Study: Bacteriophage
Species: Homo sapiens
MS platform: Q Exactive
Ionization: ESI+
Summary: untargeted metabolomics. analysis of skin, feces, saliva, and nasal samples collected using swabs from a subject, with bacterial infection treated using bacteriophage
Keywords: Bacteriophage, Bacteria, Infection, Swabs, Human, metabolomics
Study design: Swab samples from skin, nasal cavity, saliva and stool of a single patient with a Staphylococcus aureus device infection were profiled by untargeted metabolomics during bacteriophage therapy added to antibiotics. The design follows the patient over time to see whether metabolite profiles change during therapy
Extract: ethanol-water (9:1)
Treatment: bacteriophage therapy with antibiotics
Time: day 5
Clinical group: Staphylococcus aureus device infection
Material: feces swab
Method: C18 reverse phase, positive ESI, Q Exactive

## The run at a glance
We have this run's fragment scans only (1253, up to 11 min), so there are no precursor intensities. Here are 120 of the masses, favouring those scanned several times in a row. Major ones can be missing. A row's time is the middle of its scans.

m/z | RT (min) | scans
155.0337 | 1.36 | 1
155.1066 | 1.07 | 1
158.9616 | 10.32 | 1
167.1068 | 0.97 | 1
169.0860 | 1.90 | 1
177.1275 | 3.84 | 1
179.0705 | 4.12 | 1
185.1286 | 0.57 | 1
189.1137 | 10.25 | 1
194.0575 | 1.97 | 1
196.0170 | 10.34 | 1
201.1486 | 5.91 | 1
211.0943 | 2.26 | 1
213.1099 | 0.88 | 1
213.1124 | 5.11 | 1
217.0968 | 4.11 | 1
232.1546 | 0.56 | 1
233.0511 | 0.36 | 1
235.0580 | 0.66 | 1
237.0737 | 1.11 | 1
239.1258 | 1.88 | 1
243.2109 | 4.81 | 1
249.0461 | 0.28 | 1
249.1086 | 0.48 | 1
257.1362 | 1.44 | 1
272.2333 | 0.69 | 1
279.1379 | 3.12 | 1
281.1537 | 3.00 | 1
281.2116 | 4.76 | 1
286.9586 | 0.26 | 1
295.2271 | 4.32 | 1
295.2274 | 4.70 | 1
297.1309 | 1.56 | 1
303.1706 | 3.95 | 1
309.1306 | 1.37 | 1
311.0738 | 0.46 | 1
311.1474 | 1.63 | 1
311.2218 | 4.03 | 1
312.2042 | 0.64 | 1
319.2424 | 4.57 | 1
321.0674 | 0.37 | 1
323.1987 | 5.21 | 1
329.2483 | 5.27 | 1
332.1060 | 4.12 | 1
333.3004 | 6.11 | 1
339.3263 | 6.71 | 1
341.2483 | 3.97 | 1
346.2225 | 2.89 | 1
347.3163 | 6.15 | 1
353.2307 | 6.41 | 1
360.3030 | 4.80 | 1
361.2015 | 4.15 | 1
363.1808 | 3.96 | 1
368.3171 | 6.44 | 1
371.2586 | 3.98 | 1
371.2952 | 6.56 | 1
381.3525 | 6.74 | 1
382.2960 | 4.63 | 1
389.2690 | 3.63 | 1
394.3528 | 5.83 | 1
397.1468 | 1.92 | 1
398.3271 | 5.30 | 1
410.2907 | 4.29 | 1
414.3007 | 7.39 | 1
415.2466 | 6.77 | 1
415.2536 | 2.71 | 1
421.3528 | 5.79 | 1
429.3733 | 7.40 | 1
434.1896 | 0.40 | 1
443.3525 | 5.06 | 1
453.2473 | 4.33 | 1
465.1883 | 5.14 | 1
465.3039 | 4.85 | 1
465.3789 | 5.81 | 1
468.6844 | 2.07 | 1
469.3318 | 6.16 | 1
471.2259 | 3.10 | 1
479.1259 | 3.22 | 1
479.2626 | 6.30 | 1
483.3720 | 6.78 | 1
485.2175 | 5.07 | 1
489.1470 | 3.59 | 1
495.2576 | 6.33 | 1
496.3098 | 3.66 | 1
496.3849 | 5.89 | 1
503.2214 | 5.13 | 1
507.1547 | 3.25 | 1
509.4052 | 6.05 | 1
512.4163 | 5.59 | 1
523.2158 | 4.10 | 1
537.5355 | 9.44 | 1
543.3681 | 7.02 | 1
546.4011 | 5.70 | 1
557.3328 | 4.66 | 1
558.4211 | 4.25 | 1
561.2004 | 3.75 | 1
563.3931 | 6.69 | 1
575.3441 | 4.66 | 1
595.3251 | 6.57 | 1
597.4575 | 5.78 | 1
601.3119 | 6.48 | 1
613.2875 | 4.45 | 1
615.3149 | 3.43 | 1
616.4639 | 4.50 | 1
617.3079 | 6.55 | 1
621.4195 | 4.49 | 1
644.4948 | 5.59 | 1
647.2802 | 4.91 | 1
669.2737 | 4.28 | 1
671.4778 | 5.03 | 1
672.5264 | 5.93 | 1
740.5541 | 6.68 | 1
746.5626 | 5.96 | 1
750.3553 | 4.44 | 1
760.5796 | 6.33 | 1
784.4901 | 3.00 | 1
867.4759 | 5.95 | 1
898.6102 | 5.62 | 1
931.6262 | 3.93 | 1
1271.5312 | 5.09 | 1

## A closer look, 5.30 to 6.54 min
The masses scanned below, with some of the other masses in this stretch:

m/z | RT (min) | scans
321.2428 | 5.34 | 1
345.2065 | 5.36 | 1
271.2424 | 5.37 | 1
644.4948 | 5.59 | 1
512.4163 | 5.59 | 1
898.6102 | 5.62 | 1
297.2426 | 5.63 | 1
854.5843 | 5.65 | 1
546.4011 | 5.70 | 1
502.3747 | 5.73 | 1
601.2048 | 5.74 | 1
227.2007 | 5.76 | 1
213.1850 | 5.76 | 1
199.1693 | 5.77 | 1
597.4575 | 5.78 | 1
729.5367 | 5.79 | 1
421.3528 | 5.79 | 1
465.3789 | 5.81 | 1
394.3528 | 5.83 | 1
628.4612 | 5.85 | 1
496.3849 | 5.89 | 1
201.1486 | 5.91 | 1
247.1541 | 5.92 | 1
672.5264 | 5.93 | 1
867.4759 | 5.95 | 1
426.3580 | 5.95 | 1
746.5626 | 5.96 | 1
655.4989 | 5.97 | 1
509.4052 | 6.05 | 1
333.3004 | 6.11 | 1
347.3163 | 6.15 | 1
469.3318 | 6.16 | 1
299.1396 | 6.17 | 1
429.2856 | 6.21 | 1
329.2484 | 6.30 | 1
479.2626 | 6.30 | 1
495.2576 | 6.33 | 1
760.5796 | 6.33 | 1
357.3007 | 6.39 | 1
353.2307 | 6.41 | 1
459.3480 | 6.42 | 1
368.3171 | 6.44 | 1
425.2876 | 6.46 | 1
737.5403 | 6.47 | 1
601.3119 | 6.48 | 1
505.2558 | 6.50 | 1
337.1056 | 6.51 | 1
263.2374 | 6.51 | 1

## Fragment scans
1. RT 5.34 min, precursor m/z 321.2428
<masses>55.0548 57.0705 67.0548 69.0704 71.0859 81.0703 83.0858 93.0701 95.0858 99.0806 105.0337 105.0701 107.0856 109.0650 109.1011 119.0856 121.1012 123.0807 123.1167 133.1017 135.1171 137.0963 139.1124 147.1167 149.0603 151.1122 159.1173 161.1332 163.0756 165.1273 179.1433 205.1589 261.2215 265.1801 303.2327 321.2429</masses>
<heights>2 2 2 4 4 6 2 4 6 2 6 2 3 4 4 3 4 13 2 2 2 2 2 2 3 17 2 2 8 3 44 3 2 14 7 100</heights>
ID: Composition C20H33O3+; not identified further. Estimated probability 1.00.
Peak assignments: m/z 321.2429 C20H33O3+ precursor; m/z 303.2327 C20H31O2+ (H2O lost); m/z 265.1801 C16H25O3+ (C4H8 lost); m/z 261.2215 C18H29O+ (C2H4O2 lost); m/z 205.1589 C14H21O+; m/z 179.1433 C12H19O+; m/z 165.1273 C11H17O+; m/z 163.0756 C10H11O2+; m/z 161.1332 C12H17+; m/z 151.1122 C10H15O+; m/z 149.0603 C9H9O2+; m/z 147.1167 C11H15+; m/z 135.1171 C10H15+; m/z 133.1017 C10H13+; m/z 123.0807 C8H11O+; m/z 121.1012 C9H13+; m/z 119.0856 C9H11+; m/z 109.1011 C8H13+; m/z 109.0650 C7H9O+; m/z 107.0856 C8H11+; m/z 105.0701 C8H9+; m/z 105.0337 C7H5O+; m/z 99.0806 C6H11O+; m/z 95.0858 C7H11+; m/z 93.0701 C7H9+; m/z 83.0858 C6H11+; m/z 81.0703 C6H9+; m/z 71.0859 C5H11+; m/z 69.0704 C5H9+; m/z 67.0548 C5H7+; m/z 57.0705 C4H9+; m/z 55.0548 C4H7+

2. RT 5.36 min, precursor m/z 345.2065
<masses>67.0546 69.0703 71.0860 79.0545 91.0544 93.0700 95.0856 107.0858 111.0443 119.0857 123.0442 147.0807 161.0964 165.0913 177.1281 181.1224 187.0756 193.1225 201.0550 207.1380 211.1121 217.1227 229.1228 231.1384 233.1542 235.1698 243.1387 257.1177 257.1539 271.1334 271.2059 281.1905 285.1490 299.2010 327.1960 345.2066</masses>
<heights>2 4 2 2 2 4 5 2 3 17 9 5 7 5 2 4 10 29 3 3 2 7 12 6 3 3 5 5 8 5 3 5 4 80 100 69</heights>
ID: 11-Nor-9-carboxy-.DELTA.9-THC, C21H28O4, [M+H]+, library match (level 2). SMILES CCCCCc1cc(O)c2c(c1)OC(C)(C)C1CCC(C(=O)O)=CC21 Stereochemistry is not determined.
Peak assignments: m/z 345.2066 C21H29O4+ precursor; m/z 327.1960 C21H27O3+ (H2O lost); m/z 299.2010 C20H27O2+ (CH2O2 lost); m/z 257.1539 C17H21O2+ (C4H8O2 lost); m/z 257.1177 C16H17O3+ (C5H12O lost); m/z 231.1384 C15H19O2+; m/z 229.1228 C15H17O2+; m/z 217.1227 C14H17O2+; m/z 193.1225 C12H17O2+; m/z 187.0756 C12H11O2+; m/z 165.0913 C10H13O2+; m/z 161.0964 C11H13O+; m/z 147.0807 C10H11O+; m/z 123.0442 C7H7O2+; m/z 119.0857 C9H11+; m/z 95.0856 C7H11+; m/z 69.0703 C5H9+

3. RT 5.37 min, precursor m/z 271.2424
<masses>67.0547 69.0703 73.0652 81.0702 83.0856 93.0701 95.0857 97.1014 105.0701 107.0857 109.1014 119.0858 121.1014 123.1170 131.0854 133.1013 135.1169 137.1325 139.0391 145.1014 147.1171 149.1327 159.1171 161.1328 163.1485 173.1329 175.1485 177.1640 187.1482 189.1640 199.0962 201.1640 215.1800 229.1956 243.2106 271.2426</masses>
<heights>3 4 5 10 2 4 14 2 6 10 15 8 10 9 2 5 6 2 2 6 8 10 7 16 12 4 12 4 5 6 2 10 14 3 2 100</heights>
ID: Composition C20H31+; not identified further. Estimated probability 1.00.
Peak assignments: m/z 271.2426 C20H31+ precursor; m/z 243.2106 C18H27+ (C2H4 lost); m/z 229.1956 C17H25+ (C3H6 lost); m/z 215.1800 C16H23+ (C4H8 lost); m/z 201.1640 C15H21+ (C5H10 lost); m/z 189.1640 C14H21+ (C6H10 lost); m/z 187.1482 C14H19+ (C6H12 lost); m/z 177.1640 C13H21+ (C7H10 lost); m/z 175.1485 C13H19+ (C7H12 lost); m/z 173.1329 C13H17+ (C7H14 lost); m/z 163.1485 C12H19+; m/z 161.1328 C12H17+; m/z 159.1171 C12H15+; m/z 149.1327 C11H17+; m/z 147.1171 C11H15+; m/z 145.1014 C11H13+; m/z 137.1325 C10H17+; m/z 135.1169 C10H15+; m/z 133.1013 C10H13+; m/z 131.0854 C10H11+; m/z 123.1170 C9H15+; m/z 121.1014 C9H13+; m/z 119.0858 C9H11+; m/z 109.1014 C8H13+; m/z 107.0857 C8H11+; m/z 105.0701 C8H9+; m/z 97.1014 C7H13+; m/z 95.0857 C7H11+; m/z 93.0701 C7H9+; m/z 83.0856 C6H11+; m/z 81.0702 C6H9+; m/z 69.0703 C5H9+; m/z 67.0547 C5H7+

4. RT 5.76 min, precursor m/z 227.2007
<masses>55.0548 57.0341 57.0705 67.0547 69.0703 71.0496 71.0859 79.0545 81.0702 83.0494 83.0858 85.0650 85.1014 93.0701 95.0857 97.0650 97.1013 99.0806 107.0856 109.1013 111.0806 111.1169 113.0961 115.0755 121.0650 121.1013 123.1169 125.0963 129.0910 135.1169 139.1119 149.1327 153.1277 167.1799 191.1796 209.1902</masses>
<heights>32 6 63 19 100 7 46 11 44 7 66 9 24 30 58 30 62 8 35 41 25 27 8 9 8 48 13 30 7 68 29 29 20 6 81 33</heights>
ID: Composition C14H27O2+; not identified further. Estimated probability 1.00.
Peak assignments: m/z 209.1902 C14H25O+ (H2O lost); m/z 191.1796 C14H23+ (2 H2O lost); m/z 167.1799 C12H23+ (C2H4O2 lost); m/z 153.1277 C10H17O+ (C4H10O lost); m/z 149.1327 C11H17+; m/z 139.1119 C9H15O+ (C5H12O lost); m/z 129.0910 C7H13O2+ (C7H14 lost); m/z 125.0963 C8H13O+; m/z 123.1169 C9H15+; m/z 121.1013 C9H13+; m/z 115.0755 C6H11O2+; m/z 113.0961 C7H13O+; m/z 111.1169 C8H15+; m/z 111.0806 C7H11O+; m/z 109.1013 C8H13+; m/z 107.0856 C8H11+; m/z 99.0806 C6H11O+; m/z 97.1013 C7H13+; m/z 97.0650 C6H9O+; m/z 95.0857 C7H11+; m/z 93.0701 C7H9+; m/z 85.1014 C6H13+; m/z 85.0650 C5H9O+; m/z 83.0858 C6H11+; m/z 83.0494 C5H7O+; m/z 81.0702 C6H9+; m/z 79.0545 C6H7+; m/z 71.0859 C5H11+; m/z 71.0496 C4H7O+; m/z 69.0703 C5H9+; m/z 67.0547 C5H7+; m/z 57.0705 C4H9+; m/z 57.0341 C3H5O+; m/z 55.0548 C4H7+

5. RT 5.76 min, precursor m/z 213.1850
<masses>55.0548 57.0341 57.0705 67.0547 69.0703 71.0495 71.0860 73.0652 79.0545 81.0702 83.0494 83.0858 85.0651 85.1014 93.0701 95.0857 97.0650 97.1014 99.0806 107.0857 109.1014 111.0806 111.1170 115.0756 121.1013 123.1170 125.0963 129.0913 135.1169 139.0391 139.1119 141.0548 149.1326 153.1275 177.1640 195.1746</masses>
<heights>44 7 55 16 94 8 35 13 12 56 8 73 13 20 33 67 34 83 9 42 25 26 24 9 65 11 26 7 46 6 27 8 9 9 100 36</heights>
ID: Composition C13H25O2+; not identified further. Estimated probability 1.00.
Peak assignments: m/z 195.1746 C13H23O+ (H2O lost); m/z 177.1640 C13H21+ (2 H2O lost); m/z 153.1275 C10H17O+ (C3H8O lost); m/z 149.1326 C11H17+; m/z 139.1119 C9H15O+ (C4H10O lost); m/z 135.1169 C10H15+; m/z 129.0913 C7H13O2+ (C6H12 lost); m/z 125.0963 C8H13O+ (C5H12O lost); m/z 123.1170 C9H15+ (C4H10O2 lost); m/z 115.0756 C6H11O2+ (C7H14 lost); m/z 111.1170 C8H15+; m/z 111.0806 C7H11O+; m/z 109.1014 C8H13+; m/z 107.0857 C8H11+; m/z 99.0806 C6H11O+; m/z 97.1014 C7H13+; m/z 97.0650 C6H9O+; m/z 95.0857 C7H11+; m/z 93.0701 C7H9+; m/z 85.1014 C6H13+; m/z 85.0651 C5H9O+; m/z 83.0858 C6H11+; m/z 83.0494 C5H7O+; m/z 81.0702 C6H9+; m/z 79.0545 C6H7+; m/z 73.0652 C4H9O+; m/z 71.0860 C5H11+; m/z 71.0495 C4H7O+; m/z 69.0703 C5H9+; m/z 67.0547 C5H7+; m/z 57.0705 C4H9+; m/z 57.0341 C3H5O+; m/z 55.0548 C4H7+
Chance of each structure: 13-Hydroxytridecanoic acid, O=C(O)CCCCCCCCCCCCO as [M+H-H2O]+: 4%; delta-Tridecalactone, CCCCCCCCC1CCCC(=O)O1 as [M+H]+: 4%; 8-hydroxytridecanoic acid, CCCCCC(O)CCCCCCC(=O)O as [M+H-H2O]+: 3%; other: 89%

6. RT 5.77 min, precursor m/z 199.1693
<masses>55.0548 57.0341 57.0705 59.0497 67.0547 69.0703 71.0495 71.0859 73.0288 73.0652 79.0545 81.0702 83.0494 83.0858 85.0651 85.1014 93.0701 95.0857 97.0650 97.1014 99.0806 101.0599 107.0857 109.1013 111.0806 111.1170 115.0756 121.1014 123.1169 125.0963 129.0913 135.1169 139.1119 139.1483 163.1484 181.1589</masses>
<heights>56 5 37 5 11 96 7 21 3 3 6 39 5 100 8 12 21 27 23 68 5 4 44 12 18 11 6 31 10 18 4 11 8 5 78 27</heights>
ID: Composition C12H23O2+; not identified further. Estimated probability 1.00.
Peak assignments: m/z 181.1589 C12H21O+ (H2O lost); m/z 163.1484 C12H19+ (2 H2O lost); m/z 139.1483 C10H19+ (C2H4O2 lost); m/z 139.1119 C9H15O+ (C3H8O lost); m/z 135.1169 C10H15+; m/z 125.0963 C8H13O+ (C4H10O lost); m/z 123.1169 C9H15+ (C3H8O2 lost); m/z 121.1014 C9H13+; m/z 115.0756 C6H11O2+ (C6H12 lost); m/z 111.1170 C8H15+ (C4H8O2 lost); m/z 111.0806 C7H11O+ (C5H12O lost); m/z 109.1013 C8H13+ (C4H10O2 lost); m/z 107.0857 C8H11+; m/z 99.0806 C6H11O+; m/z 97.1014 C7H13+; m/z 97.0650 C6H9O+; m/z 95.0857 C7H11+; m/z 93.0701 C7H9+; m/z 85.1014 C6H13+; m/z 85.0651 C5H9O+; m/z 83.0858 C6H11+; m/z 83.0494 C5H7O+; m/z 81.0702 C6H9+; m/z 79.0545 C6H7+; m/z 71.0859 C5H11+; m/z 71.0495 C4H7O+; m/z 69.0703 C5H9+; m/z 67.0547 C5H7+; m/z 59.0497 C3H7O+; m/z 57.0705 C4H9+; m/z 57.0341 C3H5O+; m/z 55.0548 C4H7+

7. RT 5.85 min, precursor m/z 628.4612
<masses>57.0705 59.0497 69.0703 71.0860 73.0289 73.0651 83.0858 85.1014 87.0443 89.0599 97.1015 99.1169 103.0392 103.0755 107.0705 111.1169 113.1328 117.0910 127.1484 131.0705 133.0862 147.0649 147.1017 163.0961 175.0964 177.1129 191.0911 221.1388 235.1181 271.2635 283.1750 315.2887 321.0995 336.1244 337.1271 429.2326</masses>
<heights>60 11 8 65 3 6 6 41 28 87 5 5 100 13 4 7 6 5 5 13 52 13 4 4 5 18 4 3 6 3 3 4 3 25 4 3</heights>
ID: Composition C31H66NO11+; not identified further. Estimated probability 1.00.
Peak assignments: m/z 235.1181 C10H19O6+; m/z 191.0911 C8H15O5+; m/z 177.1129 C8H17O4+; m/z 175.0964 C8H15O4+; m/z 163.0961 C7H15O4+; m/z 147.1017 C7H15O3+; m/z 147.0649 C6H11O4+; m/z 133.0862 C6H13O3+; m/z 131.0705 C6H11O3+; m/z 127.1484 C9H19+; m/z 117.0910 C6H13O2+; m/z 113.1328 C8H17+; m/z 111.1169 C8H15+; m/z 107.0705 C4H11O3+; m/z 103.0755 C5H11O2+; m/z 103.0392 C4H7O3+; m/z 99.1169 C7H15+; m/z 97.1015 C7H13+; m/z 89.0599 C4H9O2+; m/z 87.0443 C4H7O2+; m/z 85.1014 C6H13+; m/z 83.0858 C6H11+; m/z 73.0651 C4H9O+; m/z 71.0860 C5H11+; m/z 69.0703 C5H9+; m/z 59.0497 C3H7O+; m/z 57.0705 C4H9+

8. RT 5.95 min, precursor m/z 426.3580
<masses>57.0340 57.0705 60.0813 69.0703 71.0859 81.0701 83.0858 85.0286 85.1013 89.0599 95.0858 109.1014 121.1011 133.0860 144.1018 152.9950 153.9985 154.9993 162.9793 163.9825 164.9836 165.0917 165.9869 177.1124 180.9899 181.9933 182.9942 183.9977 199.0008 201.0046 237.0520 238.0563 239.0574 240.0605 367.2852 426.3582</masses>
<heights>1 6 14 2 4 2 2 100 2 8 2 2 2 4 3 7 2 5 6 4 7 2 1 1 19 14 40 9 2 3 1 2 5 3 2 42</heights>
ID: Level 3: CAR 18:1 | C25H47NO4 | [M+H]+.
Peak assignments: m/z 426.3582 C25H48NO4+ precursor; m/z 85.0286 C4H5O2+; m/z 60.0813 C3H10N+; m/z 57.0705 C4H9+

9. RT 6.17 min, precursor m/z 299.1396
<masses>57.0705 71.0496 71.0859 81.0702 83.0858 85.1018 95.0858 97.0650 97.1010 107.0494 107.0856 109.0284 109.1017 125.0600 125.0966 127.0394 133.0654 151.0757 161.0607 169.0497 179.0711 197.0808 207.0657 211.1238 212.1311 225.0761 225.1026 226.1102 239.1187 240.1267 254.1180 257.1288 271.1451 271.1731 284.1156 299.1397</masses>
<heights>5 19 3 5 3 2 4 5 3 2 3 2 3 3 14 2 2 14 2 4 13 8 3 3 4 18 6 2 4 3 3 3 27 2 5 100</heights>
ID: Best ion formula, uncertain: C17H19N2O3+. This spectrum alone may not be enough to confirm it. Estimated probability 0.73.
Peak assignments: m/z 299.1397 C17H19N2O3+ precursor; m/z 284.1156 C16H16N2O3+•; m/z 271.1451 C16H19N2O2+ (CO lost); m/z 257.1288 C15H17N2O2+ (C2H2O lost); m/z 254.1180 C16H16NO2+ (CH3NO lost); m/z 239.1187 C15H15N2O+ (C2H4O2 lost); m/z 225.1026 C14H13N2O+ (C3H6O2 lost); m/z 212.1311 C14H16N2+•; m/z 211.1238 C14H15N2+ (C3H4O3 lost); m/z 179.0711 C10H11O3+; m/z 161.0607 C10H9O2+; m/z 151.0757 C9H11O2+; m/z 133.0654 C9H9O+; m/z 127.0394 C6H7O3+; m/z 125.0966 C8H13O+; m/z 125.0600 C7H9O2+; m/z 109.1017 C8H13+; m/z 109.0284 C6H5O2+; m/z 107.0856 C8H11+; m/z 107.0494 C7H7O+; m/z 97.1010 C7H13+; m/z 97.0650 C6H9O+; m/z 95.0858 C7H11+; m/z 85.1018 C6H13+; m/z 83.0858 C6H11+; m/z 81.0702 C6H9+; m/z 71.0859 C5H11+; m/z 71.0496 C4H7O+; m/z 57.0705 C4H9+

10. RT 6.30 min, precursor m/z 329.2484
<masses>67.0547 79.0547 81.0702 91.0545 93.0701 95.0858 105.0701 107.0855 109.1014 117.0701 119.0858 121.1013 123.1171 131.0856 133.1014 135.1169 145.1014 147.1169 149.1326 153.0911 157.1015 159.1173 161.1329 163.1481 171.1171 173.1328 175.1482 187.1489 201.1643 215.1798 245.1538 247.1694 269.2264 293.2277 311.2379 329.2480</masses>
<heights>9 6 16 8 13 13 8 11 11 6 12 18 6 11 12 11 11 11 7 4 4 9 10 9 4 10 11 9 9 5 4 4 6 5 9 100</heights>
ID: Composition C22H33O2+; not identified further. Estimated probability 1.00.
Peak assignments: m/z 329.2480 C22H33O2+ precursor; m/z 311.2379 C22H31O+ (H2O lost); m/z 293.2277 C22H29+ (2 H2O lost); m/z 269.2264 C20H29+ (C2H4O2 lost); m/z 247.1694 C16H23O2+ (C6H10 lost); m/z 245.1538 C16H21O2+ (C6H12 lost); m/z 215.1798 C16H23+; m/z 201.1643 C15H21+; m/z 187.1489 C14H19+; m/z 175.1482 C13H19+; m/z 173.1328 C13H17+; m/z 171.1171 C13H15+; m/z 163.1481 C12H19+; m/z 161.1329 C12H17+; m/z 159.1173 C12H15+; m/z 157.1015 C12H13+; m/z 153.0911 C9H13O2+; m/z 149.1326 C11H17+; m/z 147.1169 C11H15+; m/z 145.1014 C11H13+; m/z 135.1169 C10H15+; m/z 133.1014 C10H13+; m/z 131.0856 C10H11+; m/z 123.1171 C9H15+; m/z 121.1013 C9H13+; m/z 119.0858 C9H11+; m/z 117.0701 C9H9+; m/z 109.1014 C8H13+; m/z 107.0855 C8H11+; m/z 105.0701 C8H9+; m/z 95.0858 C7H11+; m/z 93.0701 C7H9+; m/z 91.0545 C7H7+; m/z 81.0702 C6H9+; m/z 79.0547 C6H7+; m/z 67.0547 C5H7+

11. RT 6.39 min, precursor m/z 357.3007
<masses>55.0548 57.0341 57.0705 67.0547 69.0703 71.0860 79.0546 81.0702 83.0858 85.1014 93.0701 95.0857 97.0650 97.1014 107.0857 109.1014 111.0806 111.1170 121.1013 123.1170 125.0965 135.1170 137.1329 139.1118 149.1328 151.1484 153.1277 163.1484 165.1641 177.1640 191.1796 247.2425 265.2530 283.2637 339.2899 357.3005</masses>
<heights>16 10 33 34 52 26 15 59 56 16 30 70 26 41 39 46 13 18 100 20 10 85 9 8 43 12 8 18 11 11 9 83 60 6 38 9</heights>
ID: C21H40O4, seen as [M+H]+: MG 18:1.
Peak assignments: m/z 357.3005 C21H41O4+ precursor; m/z 339.2899 C21H39O3+ (H2O lost); m/z 265.2530 C18H33O+ (C3H8O3 lost); m/z 247.2425 C18H31+; m/z 191.1796 C14H23+; m/z 177.1640 C13H21+; m/z 165.1641 C12H21+; m/z 163.1484 C12H19+; m/z 153.1277 C10H17O+; m/z 151.1484 C11H19+; m/z 149.1328 C11H17+; m/z 139.1118 C9H15O+; m/z 137.1329 C10H17+; m/z 135.1170 C10H15+; m/z 125.0965 C8H13O+; m/z 123.1170 C9H15+; m/z 121.1013 C9H13+; m/z 111.1170 C8H15+; m/z 111.0806 C7H11O+; m/z 109.1014 C8H13+; m/z 107.0857 C8H11+; m/z 97.1014 C7H13+; m/z 97.0650 C6H9O+; m/z 95.0857 C7H11+; m/z 93.0701 C7H9+; m/z 85.1014 C6H13+; m/z 83.0858 C6H11+; m/z 81.0702 C6H9+; m/z 79.0546 C6H7+; m/z 71.0860 C5H11+; m/z 69.0703 C5H9+; m/z 67.0547 C5H7+; m/z 57.0705 C4H9+; m/z 57.0341 C3H5O+; m/z 55.0548 C4H7+

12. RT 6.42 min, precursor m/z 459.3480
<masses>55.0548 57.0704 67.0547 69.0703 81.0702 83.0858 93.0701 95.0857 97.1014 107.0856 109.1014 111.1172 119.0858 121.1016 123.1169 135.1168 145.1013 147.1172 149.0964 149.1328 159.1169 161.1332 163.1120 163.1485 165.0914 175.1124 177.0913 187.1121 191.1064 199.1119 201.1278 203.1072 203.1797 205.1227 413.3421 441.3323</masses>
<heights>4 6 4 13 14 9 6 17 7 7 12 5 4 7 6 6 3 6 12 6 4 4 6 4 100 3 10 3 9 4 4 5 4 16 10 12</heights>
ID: Ion C29H47O4+, likely [M+H]+ of C29H46O4; structure open. Estimated probability 0.72.
Peak assignments: m/z 413.3421 C28H45O2+ (CH2O2 lost); m/z 205.1227 C13H17O2+; m/z 203.1072 C13H15O2+; m/z 199.1119 C14H15O+; m/z 191.1064 C12H15O2+; m/z 177.0913 C11H13O2+; m/z 165.0914 C10H13O2+; m/z 163.1120 C11H15O+; m/z 149.1328 C11H17+; m/z 149.0964 C10H13O+; m/z 147.1172 C11H15+; m/z 135.1168 C10H15+; m/z 123.1169 C9H15+; m/z 121.1016 C9H13+; m/z 111.1172 C8H15+; m/z 109.1014 C8H13+; m/z 107.0856 C8H11+; m/z 97.1014 C7H13+; m/z 95.0857 C7H11+; m/z 93.0701 C7H9+; m/z 83.0858 C6H11+; m/z 81.0702 C6H9+; m/z 69.0703 C5H9+; m/z 67.0547 C5H7+; m/z 57.0704 C4H9+; m/z 55.0548 C4H7+
Chance of each structure for C29H46O4 [M+H]+: CC(=CCCC(C)CCCC(C)CCCC1(C)CCc2c(C)c(O)c(C)c(C)c2O1)C(=O)O (in silico): 14%; Cc1c(C)c2c(c(C=O)c1O)CCC(C)(C(=O)CCC(C)CCCC(C)CCCC(C)C)O2: 10%; other: 76%

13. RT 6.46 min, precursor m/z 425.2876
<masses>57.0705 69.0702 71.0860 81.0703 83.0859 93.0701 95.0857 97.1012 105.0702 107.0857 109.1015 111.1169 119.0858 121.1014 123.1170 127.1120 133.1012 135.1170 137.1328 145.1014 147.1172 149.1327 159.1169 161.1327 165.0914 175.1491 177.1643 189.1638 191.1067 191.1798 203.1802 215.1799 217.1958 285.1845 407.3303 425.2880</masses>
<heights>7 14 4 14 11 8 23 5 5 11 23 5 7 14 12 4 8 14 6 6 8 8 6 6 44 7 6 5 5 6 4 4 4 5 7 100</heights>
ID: Composition C22H42NaO6+; not identified further. Another ion of the same compound would help confirm this. Estimated probability 0.93.
Peak assignments: m/z 425.2880 C22H42NaO6+ precursor; m/z 217.1958 C16H25+; m/z 215.1799 C16H23+; m/z 203.1802 C15H23+; m/z 191.1798 C14H23+; m/z 191.1067 C12H15O2+; m/z 189.1638 C14H21+; m/z 177.1643 C13H21+; m/z 175.1491 C13H19+; m/z 165.0914 C10H13O2+; m/z 161.1327 C12H17+; m/z 159.1169 C12H15+; m/z 149.1327 C11H17+; m/z 147.1172 C11H15+; m/z 145.1014 C11H13+; m/z 137.1328 C10H17+; m/z 135.1170 C10H15+; m/z 133.1012 C10H13+; m/z 127.1120 C8H15O+; m/z 123.1170 C9H15+; m/z 121.1014 C9H13+; m/z 119.0858 C9H11+; m/z 111.1169 C8H15+; m/z 109.1015 C8H13+; m/z 107.0857 C8H11+; m/z 105.0702 C8H9+; m/z 97.1012 C7H13+; m/z 95.0857 C7H11+; m/z 93.0701 C7H9+; m/z 83.0859 C6H11+; m/z 81.0703 C6H9+; m/z 71.0860 C5H11+; m/z 69.0702 C5H9+; m/z 57.0705 C4H9+

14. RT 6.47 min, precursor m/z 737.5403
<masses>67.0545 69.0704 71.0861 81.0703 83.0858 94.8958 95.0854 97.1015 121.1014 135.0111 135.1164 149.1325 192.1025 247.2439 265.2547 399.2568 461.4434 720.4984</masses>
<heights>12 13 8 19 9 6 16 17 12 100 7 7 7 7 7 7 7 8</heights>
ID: Low-mass fragments fit 149.1325 C11H17+, 121.1014 C9H13+, 97.1015 C7H13+, 95.0854 C7H11+, 83.0858 C6H11+, 81.0703 C6H9+, 71.0861 C5H11+, 69.0704 C5H9+, 67.0545 C5H7+. Formula: undetermined. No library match.

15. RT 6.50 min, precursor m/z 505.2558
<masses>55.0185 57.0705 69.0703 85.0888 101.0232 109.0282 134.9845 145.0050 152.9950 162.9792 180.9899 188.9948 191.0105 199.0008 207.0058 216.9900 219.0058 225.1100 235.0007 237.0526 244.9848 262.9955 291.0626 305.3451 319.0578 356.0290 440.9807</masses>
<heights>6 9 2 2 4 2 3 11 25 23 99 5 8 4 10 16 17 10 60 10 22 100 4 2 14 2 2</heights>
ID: Ranked ion formulas (unconfirmed): C24H42O9P+ 0.71. Top candidate: [M+H]+ of C24H41O9P. If C24H42O9P+: assigned ions: 319.0578 C12H16O8P+, 262.9955 C8H8O8P+, 244.9848 C8H6O7P+, 237.0526 C8H14O6P+, 235.0007 C7H8O7P+, 219.0058 C7H8O6P+, 216.9900 C7H6O6P+, 207.0058 C6H8O6P+, 199.0008 C4H8O7P+, 191.0105 C6H8O5P+, 188.9948 C6H6O5P+, 180.9899 C4H6O6P+, 162.9792 C4H4O5P+, 152.9950 C3H6O5P+, 145.0050 C5H6O3P+, 57.0705 C4H9+, 55.0185 C3H3O+. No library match.

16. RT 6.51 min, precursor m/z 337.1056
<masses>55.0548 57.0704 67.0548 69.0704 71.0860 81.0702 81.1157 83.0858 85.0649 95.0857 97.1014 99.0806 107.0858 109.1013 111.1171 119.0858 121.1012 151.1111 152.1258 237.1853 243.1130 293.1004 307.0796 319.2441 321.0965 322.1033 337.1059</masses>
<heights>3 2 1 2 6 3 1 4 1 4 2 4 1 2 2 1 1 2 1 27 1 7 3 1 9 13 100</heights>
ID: Best ion formula, uncertain: C18H18NaO5+. This scan alone may not settle the call.

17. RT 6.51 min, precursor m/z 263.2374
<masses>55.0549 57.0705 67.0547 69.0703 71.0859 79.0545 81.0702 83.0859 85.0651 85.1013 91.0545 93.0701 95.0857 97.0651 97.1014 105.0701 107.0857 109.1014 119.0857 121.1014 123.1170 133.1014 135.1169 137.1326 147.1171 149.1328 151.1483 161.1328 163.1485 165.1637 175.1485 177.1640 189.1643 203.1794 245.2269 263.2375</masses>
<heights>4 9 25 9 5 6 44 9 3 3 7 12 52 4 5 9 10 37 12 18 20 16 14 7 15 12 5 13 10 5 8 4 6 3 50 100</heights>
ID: Composition C18H31O+; not identified further. Estimated probability 1.00.
Peak assignments: m/z 263.2375 C18H31O+ precursor; m/z 245.2269 C18H29+ (H2O lost); m/z 203.1794 C15H23+ (C3H8O lost); m/z 189.1643 C14H21+ (C4H10O lost); m/z 177.1640 C13H21+ (C5H10O lost); m/z 175.1485 C13H19+ (C5H12O lost); m/z 165.1637 C12H21+ (C6H10O lost); m/z 163.1485 C12H19+; m/z 161.1328 C12H17+; m/z 151.1483 C11H19+; m/z 149.1328 C11H17+; m/z 147.1171 C11H15+; m/z 137.1326 C10H17+; m/z 135.1169 C10H15+; m/z 133.1014 C10H13+; m/z 123.1170 C9H15+; m/z 121.1014 C9H13+; m/z 119.0857 C9H11+; m/z 109.1014 C8H13+; m/z 107.0857 C8H11+; m/z 105.0701 C8H9+; m/z 97.1014 C7H13+; m/z 97.0651 C6H9O+; m/z 95.0857 C7H11+; m/z 93.0701 C7H9+; m/z 91.0545 C7H7+; m/z 85.1013 C6H13+; m/z 85.0651 C5H9O+; m/z 83.0859 C6H11+; m/z 81.0702 C6H9+; m/z 79.0545 C6H7+; m/z 71.0859 C5H11+; m/z 69.0703 C5H9+; m/z 67.0547 C5H7+; m/z 57.0705 C4H9+; m/z 55.0549 C4H7+

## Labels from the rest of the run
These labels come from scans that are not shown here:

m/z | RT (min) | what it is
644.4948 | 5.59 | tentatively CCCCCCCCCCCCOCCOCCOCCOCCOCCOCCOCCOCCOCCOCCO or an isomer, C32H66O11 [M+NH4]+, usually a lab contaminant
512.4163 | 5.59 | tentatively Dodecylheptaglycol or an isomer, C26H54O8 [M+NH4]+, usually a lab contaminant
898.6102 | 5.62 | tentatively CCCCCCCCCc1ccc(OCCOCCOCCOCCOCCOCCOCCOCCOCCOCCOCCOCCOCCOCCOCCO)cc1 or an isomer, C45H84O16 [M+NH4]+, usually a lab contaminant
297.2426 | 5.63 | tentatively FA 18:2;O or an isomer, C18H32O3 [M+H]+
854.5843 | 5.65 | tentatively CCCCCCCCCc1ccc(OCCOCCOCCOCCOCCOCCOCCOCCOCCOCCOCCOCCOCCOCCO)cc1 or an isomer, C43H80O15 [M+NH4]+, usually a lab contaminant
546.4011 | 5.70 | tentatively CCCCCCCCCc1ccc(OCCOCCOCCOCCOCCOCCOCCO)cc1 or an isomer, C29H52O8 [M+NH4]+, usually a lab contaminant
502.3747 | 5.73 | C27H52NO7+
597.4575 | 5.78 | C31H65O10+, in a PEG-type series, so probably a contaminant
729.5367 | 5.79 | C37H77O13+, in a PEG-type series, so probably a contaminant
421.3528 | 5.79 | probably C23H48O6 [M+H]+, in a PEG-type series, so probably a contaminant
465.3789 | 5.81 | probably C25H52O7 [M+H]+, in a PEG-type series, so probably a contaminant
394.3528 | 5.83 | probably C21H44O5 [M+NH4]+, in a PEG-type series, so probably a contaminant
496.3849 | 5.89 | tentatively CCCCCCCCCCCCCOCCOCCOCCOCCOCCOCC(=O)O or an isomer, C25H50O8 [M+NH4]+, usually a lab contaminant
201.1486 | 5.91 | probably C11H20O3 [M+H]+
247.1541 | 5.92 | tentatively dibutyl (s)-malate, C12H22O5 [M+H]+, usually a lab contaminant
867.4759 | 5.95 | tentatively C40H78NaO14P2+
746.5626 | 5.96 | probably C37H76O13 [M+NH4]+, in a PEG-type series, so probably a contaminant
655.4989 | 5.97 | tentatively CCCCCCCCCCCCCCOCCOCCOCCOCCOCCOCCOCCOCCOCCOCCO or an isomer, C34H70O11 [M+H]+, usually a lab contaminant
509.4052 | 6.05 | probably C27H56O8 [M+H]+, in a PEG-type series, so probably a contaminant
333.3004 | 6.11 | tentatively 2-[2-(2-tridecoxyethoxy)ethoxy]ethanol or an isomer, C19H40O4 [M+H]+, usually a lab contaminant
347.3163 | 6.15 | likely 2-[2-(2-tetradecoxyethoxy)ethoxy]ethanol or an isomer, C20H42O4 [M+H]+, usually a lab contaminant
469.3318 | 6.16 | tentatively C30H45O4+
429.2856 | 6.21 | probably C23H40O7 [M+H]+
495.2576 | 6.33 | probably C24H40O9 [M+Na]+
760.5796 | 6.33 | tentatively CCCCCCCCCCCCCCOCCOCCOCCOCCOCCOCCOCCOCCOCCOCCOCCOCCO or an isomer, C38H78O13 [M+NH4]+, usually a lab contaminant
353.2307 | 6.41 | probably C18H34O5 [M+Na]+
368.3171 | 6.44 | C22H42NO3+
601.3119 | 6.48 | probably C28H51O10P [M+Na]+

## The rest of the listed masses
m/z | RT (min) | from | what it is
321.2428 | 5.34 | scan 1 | C20H33O3+
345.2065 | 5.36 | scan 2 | putatively 11-Nor-9-carboxy-.DELTA.9-THC, C21H28O4 [M+H]+
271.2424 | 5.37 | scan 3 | C20H31+
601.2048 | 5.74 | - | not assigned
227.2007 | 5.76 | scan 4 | C14H27O2+
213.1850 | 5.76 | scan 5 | C13H25O2+
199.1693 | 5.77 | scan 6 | C12H23O2+
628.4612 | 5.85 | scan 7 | C31H66NO11+
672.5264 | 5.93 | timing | probably [M+NH4]+ of the molecule that gives 655.4989 (C34H70O11), usually a lab contaminant
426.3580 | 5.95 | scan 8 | CAR 18:1, C25H47NO4 [M+H]+
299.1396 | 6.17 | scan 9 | tentatively C17H19N2O3+
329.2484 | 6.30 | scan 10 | C22H33O2+
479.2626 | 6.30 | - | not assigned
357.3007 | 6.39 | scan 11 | putatively MG 18:1, C21H40O4 [M+H]+
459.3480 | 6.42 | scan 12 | probably C29H46O4 [M+H]+
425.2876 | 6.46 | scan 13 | probably C22H42NaO6+
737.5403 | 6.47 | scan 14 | not assigned
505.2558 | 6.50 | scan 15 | not assigned
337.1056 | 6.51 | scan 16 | tentatively C18H18NaO5+
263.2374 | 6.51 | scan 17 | C18H31O+

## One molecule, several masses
- At 5.97 min, 2 masses probably come from one molecule, tentatively CCCCCCCCCCCCCCOCCOCCOCCOCCOCCOCCOCCOCCOCCOCCO or an isomer (C34H70O11), usually a lab contaminant: 655.4989 [M+H]+ and 672.5264 [M+NH4]+.